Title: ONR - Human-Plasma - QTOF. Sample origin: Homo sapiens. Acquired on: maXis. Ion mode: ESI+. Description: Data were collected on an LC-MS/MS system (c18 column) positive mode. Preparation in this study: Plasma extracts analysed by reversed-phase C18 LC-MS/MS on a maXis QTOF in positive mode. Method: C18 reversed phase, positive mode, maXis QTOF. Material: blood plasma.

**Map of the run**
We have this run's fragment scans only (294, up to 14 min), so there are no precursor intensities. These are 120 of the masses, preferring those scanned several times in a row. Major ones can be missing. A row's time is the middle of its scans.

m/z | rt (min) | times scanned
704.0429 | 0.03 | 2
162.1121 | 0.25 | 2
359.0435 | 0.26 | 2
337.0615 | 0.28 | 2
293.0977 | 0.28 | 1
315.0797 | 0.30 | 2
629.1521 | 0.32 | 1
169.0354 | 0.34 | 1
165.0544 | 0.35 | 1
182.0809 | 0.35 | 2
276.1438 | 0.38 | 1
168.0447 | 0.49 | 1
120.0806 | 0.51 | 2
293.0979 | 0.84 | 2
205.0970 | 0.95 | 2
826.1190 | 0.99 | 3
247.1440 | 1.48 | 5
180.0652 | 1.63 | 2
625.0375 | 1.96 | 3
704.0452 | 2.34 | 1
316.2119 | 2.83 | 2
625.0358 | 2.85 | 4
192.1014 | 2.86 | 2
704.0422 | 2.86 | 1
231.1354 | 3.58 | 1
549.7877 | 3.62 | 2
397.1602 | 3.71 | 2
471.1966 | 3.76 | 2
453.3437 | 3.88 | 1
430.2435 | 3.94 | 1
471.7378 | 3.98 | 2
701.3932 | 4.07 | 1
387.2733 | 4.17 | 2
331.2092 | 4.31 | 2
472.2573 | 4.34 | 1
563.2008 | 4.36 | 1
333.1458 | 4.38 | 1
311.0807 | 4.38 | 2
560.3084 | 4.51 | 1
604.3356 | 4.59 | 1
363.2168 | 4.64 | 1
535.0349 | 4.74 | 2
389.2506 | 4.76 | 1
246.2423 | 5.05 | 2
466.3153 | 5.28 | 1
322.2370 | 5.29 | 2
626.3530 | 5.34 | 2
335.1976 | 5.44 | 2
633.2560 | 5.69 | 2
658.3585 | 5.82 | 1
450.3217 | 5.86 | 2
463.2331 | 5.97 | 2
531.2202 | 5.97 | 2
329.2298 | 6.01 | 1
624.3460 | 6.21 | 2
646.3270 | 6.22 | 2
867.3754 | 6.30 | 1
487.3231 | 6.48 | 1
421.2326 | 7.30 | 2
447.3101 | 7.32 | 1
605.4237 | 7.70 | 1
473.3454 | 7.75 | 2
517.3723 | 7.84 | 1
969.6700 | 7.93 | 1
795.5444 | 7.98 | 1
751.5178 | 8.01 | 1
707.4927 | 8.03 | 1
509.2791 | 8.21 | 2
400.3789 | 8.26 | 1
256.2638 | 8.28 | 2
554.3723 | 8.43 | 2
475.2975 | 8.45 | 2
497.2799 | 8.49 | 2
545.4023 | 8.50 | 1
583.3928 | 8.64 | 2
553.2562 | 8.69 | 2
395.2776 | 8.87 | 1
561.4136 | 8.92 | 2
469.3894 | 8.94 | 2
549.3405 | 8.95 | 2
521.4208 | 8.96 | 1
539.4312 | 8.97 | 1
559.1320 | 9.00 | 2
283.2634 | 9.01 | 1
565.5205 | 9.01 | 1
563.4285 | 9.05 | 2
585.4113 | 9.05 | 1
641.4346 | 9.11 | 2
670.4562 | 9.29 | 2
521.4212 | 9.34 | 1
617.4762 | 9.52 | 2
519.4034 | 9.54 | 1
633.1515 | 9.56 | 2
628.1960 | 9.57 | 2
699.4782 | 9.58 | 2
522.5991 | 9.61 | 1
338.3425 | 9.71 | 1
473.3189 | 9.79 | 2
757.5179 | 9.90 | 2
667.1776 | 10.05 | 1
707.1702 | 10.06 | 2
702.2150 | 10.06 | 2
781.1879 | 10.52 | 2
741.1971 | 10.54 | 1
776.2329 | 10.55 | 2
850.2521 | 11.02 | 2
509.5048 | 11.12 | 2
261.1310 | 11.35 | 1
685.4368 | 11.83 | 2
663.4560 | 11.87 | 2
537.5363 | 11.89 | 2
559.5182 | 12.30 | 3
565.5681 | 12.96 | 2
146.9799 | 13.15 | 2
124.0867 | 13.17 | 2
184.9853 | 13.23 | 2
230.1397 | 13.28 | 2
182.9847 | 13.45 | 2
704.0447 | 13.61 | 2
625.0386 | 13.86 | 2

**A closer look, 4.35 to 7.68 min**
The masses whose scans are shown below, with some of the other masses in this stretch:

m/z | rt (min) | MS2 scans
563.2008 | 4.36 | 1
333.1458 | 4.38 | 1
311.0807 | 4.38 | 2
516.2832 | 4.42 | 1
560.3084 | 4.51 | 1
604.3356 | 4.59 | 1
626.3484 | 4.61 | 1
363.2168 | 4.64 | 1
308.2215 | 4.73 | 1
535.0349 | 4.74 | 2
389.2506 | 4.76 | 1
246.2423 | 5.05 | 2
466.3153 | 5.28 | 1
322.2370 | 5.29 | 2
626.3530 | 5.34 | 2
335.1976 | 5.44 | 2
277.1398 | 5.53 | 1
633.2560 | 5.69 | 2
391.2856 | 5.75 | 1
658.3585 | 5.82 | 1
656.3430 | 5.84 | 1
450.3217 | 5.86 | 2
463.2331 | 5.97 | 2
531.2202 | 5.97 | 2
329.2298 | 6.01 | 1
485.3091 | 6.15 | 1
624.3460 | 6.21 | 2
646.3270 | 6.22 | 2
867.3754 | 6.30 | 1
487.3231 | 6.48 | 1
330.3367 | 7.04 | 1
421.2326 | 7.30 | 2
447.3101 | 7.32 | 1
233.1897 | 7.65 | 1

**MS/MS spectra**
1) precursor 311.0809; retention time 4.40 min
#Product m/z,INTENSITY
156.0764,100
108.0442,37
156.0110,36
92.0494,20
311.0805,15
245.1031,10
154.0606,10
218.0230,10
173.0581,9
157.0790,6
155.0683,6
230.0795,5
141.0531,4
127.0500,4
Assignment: [M+H]+ of C12H14N4O4S, probably Sulfadimethoxine, COc1cc(NS(=O)(=O)c2ccc(N)cc2)nc(OC)n1. Likely class: Benzene and substituted derivatives.
Peak formulas, by exact mass: 311.0805 C12H15N4O4S+ (precursor) | 245.1031 C12H13N4O2+ loss of H2O2S | 218.0230 C6H8N3O4S+ from *S(=O)(=O)Nc1cc(OC)nc(OC)n1 | 156.0764 C6H10N3O2+ from *Nc1cc(OC)nc(OC)n1 | 156.0110 C6H6NO2S+ from *S(=O)(=O)c1ccc(N)cc1 | 154.0606 C6H8N3O2+ from *Nc1cc(OC)nc(OC)n1 | 127.0500 C5H7N2O2+ loss of C7H8N2O2S | 108.0442 C6H6NO+ | 92.0494 C6H6N+ from *c1ccc(N)cc1
Chance of each structure for C12H14N4O4S [M+H]+: Sulfadimethoxine, COc1cc(NS(=O)(=O)c2ccc(N)cc2)nc(OC)n1, p=0.79 | sulphamoprine, COc1cc(OC)nc(NS(=O)(=O)c2ccc(N)cc2)n1, p=0.09 | Sulfadoxine, COc1ncnc(NS(=O)(=O)c2ccc(N)cc2)c1OC, p=0.05 | none of these, p=0.07

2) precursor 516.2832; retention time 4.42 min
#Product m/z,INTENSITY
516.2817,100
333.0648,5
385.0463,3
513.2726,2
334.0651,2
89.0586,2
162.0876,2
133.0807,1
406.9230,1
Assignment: Ion formula probably C22H46NO10S+. This scan alone may not settle the call.

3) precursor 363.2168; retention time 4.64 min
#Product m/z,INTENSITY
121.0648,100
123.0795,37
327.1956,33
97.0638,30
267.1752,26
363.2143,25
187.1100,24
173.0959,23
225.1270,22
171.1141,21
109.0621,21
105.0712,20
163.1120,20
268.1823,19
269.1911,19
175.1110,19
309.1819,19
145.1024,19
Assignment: [M+H]+ of C21H30O5; probably Hydrocortisone, CC12CCC(=O)C=C1CCC1C2C(O)CC2(C)C1CCC2(O)C(=O)CO or a near isomer. Likely class: Steroids and steroid derivatives. This scan alone may not settle the call.
Peak formulas, by exact mass: 363.2143 C21H31O5+ (precursor) | 327.1956 C21H27O3+ loss of 2 H2O | 268.1823 C19H24O+• | 267.1752 C19H23O+ | 175.1110 C12H15O+ loss of C9H16O4 | 173.0959 C12H13O+ loss of C9H18O4 | 163.1120 C11H15O+ | 123.0795 C8H11O+ | 121.0648 C8H9O+ | 97.0638 C6H9O+
Chance of each structure for C21H30O5 [M+H]+: Hydrocortisone, CC12CCC(=O)C=C1CCC1C2C(O)CC2(C)C1CCC2(O)C(=O)CO, p=0.27 | CC12CCC(=O)C=C1CCC1(O)C2CCC2(C)C1CCC2(O)C(=O)CO, p=0.10 | CC12CCC(=O)C=C1CCC1C2C(O)CC2(C)C1CCC21OC1(O)CO, p=0.06 | CC12CCC(=O)C=C1CCC1C3CCC(O)(C(=O)CO)C3(C)CCC12O, p=0.05 | none of these, p=0.52

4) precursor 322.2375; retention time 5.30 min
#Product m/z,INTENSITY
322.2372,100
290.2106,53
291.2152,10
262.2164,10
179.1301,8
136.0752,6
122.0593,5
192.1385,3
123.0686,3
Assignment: [M+H]+ of C19H31NO3; a weak lead is methyl 12-(5-hydroxy-6-methyl-2-pyridinyl)dodecanoate, COC(=O)CCCCCCCCCCCc1ccc(O)c(C)n1 or something close to it.
Peak formulas, by exact mass: 322.2372 C19H32NO3+ (precursor) | 290.2106 C18H28NO2+ loss of CH4O | 262.2164 C17H28NO+ loss of C2H4O2 | 192.1385 C12H18NO+ loss of C7H14O2 | 179.1301 C11H17NO+• | 136.0752 C8H10NO+ loss of C11H22O2 | 122.0593 C7H8NO+
Chance of each structure for C19H31NO3 [M+H]+: methyl 12-(5-hydroxy-6-methyl-2-pyridinyl)dodecanoate, COC(=O)CCCCCCCCCCCc1ccc(O)c(C)n1, p=0.27 | none of these, p=0.73

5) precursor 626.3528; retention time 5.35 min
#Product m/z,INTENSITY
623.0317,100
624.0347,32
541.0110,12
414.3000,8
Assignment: The ion is C32H52NO11+. Much of the strong signal is not assigned to this ion.

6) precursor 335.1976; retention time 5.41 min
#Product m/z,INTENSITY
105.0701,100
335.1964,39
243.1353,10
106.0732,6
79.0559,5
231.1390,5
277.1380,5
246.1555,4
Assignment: Ion C19H23N6+, likely [M+H]+ of C19H22N6; structure open. This scan alone may not settle the call.
Peak formulas, by exact mass: 335.1964 C19H23N6+ (precursor) | 243.1353 C12H15N6+ loss of C7H8 | 105.0701 C8H9+

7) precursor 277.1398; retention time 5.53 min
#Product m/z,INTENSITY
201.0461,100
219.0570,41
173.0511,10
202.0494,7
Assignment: Ion formula probably C14H22NaO4+. Another ion of the same compound would help confirm this. Much of the strong signal is not assigned to this ion.

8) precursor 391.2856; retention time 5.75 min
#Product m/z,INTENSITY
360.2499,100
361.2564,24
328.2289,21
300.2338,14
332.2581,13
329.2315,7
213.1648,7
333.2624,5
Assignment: Ion formula probably C24H39O4+. This scan alone may not settle the call. Much of the strong signal is not assigned to this ion.

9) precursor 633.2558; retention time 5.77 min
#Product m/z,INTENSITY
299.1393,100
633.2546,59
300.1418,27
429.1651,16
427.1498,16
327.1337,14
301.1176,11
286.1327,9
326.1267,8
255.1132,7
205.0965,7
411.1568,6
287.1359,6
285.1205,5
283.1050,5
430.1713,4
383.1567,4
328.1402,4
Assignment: Ion formula probably C33H37N4O9+.
Peak formulas, by exact mass: 633.2546 C33H37N4O9+ (precursor) | 429.1651 C22H25N2O7+ | 427.1498 C22H23N2O7+ | 383.1567 C16H23N4O7+ | 328.1402 C15H22NO7+ | 327.1337 C18H19N2O4+ | 326.1267 C21H16N3O+ | 301.1176 C16H17N2O4+ | 299.1393 C17H19N2O3+ | 286.1327 C19H16N3+ | 255.1132 C15H15N2O2+ | 205.0965 C11H13N2O2+

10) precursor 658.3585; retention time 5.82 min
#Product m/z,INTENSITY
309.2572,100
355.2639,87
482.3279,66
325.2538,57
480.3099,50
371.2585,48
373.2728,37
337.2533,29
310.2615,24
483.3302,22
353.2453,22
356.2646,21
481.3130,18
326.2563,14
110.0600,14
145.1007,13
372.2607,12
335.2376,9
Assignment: Ion formula probably C36H52NO10+. This spectrum alone may not be enough to confirm it.
Peak formulas, by exact mass: 482.3279 C30H44NO4+ loss of C6H8O6 | 480.3099 C30H42NO4+ loss of C6H10O6 | 373.2728 C24H37O3+ | 371.2585 C24H35O3+ | 355.2639 C24H35O2+ | 337.2533 C24H33O+ | 335.2376 C24H31O+ | 309.2572 C23H33+ | 145.1007 C11H13+ | 110.0600 C6H8NO+

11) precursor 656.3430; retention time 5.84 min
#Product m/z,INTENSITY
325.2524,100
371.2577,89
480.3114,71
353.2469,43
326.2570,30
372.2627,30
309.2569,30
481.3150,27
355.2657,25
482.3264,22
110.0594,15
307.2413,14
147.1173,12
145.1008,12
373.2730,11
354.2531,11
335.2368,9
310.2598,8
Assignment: Precursor loses C6H8O6 to 480.3114. Fragments with one fitting formula: 147.1173 C11H15+, 145.1008 C11H13+.

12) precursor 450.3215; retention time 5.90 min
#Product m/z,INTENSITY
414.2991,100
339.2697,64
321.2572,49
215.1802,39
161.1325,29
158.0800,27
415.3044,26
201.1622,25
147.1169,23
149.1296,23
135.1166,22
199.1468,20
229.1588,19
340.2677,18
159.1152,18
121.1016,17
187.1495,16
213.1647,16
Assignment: [M+H]+ of C26H43NO5, probably Glycoursodeoxycholic acid, CC(CCC(=O)NCC(=O)O)C1CCC2C3C(O)CC4CC(O)CCC4(C)C3CCC12C.
Peak formulas, by exact mass: 414.2991 C26H40NO3+ loss of 2 H2O | 321.2572 C24H33+ | 229.1588 C16H21O+ | 215.1802 C16H23+ | 161.1325 C12H17+ | 158.0800 C7H12NO3+ from *C(C)CCC(=O)NCC(=O)O | 147.1169 C11H15+ | 135.1166 C10H15+ | 121.1016 C9H13+
Chance of each structure for C26H43NO5 [M+H]+: Glycoursodeoxycholic acid, CC(CCC(=O)NCC(=O)O)C1CCC2C3C(O)CC4CC(O)CCC4(C)C3CCC12C, p=0.81 | glycodeoxycholic acid, CC(CCC(=O)NCC(=O)O)C1CCC2C3CCC4CC(O)CCC4(C)C3CC(O)C12C, p=0.03 | none of these, p=0.16

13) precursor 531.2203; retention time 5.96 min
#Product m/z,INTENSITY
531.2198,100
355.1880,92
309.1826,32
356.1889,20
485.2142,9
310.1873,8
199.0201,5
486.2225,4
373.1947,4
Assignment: Ion C26H36NaO10+, likely [M+Na]+ of C26H36O10; structure open.
Peak formulas, by exact mass: 531.2198 C26H36NaO10+ (precursor) | 485.2142 C25H34NaO8+ loss of CH2O2 | 355.1880 C20H28NaO4+ loss of C6H8O6 | 309.1826 C19H26NaO2+ | 199.0201 C6H8NaO6+

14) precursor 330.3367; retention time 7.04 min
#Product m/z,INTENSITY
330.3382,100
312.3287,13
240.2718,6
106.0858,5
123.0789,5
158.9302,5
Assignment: The ion is C20H44NO2+.

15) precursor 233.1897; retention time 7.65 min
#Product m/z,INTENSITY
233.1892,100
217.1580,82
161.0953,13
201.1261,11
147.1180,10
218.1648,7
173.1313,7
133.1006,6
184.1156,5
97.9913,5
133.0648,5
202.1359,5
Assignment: Ion C16H25O+, likely [M+H]+ of C16H24O; structure open.
Peak formulas, by exact mass: 233.1892 C16H25O+ (precursor) | 217.1580 C15H21O+ loss of CH4 | 173.1313 C13H17+ loss of C3H8O | 161.0953 C11H13O+ loss of C5H12 | 133.1006 C10H13+ loss of C6H12O | 133.0648 C9H9O+ loss of C7H16
Chance of each structure for C16H24O [M+H]+: 1-(3,5-ditert-butylphenyl)ethanone, CC(=O)c1cc(C(C)(C)C)cc(C(C)(C)C)c1, p=0.10 | none of these, p=0.90

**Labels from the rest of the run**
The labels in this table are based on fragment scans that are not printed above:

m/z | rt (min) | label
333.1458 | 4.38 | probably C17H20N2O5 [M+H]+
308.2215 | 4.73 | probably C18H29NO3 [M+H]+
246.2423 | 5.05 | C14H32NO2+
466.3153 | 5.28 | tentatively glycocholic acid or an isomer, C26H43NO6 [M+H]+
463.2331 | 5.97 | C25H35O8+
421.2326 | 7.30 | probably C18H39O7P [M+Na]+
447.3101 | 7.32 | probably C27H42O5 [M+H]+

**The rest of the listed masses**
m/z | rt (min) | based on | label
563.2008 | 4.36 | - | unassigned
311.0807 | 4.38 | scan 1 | likely Sulfadimethoxine, C12H14N4O4S [M+H]+, often an added standard
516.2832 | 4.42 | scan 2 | tentatively C22H46NO10S+, in a PEG-type series, so probably a contaminant
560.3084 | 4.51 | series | likely a PEG-type polymer or detergent, one of a series 44.026 Da apart in neutral mass
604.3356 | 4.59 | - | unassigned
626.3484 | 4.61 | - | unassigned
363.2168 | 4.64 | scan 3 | likely Hydrocortisone or an isomer, C21H30O5 [M+H]+
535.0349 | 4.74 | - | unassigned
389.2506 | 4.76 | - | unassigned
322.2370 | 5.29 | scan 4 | tentatively methyl 12-(5-hydroxy-6-methyl-2-pyridinyl)dodecanoate or an isomer, C19H31NO3 [M+H]+
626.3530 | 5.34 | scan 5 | probably C32H52NO11+ (the spectrum may be mixed)
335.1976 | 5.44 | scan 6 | probably C19H22N6 [M+H]+
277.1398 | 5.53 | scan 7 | tentatively C14H22NaO4+ (the spectrum may be mixed)
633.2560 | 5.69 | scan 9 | tentatively C33H37N4O9+
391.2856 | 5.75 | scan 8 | tentatively C24H39O4+ (the spectrum may be mixed)
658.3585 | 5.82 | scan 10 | tentatively C36H52NO10+
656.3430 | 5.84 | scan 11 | unassigned
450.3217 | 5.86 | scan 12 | likely Glycoursodeoxycholic acid, C26H43NO5 [M+H]+
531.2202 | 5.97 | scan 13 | probably C26H36O10 [M+Na]+
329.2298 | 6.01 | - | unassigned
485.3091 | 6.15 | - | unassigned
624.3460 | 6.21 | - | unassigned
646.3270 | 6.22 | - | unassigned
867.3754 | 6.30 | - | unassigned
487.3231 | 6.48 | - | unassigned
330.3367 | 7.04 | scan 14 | probably C20H44NO2+
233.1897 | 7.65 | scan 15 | probably C16H24O [M+H]+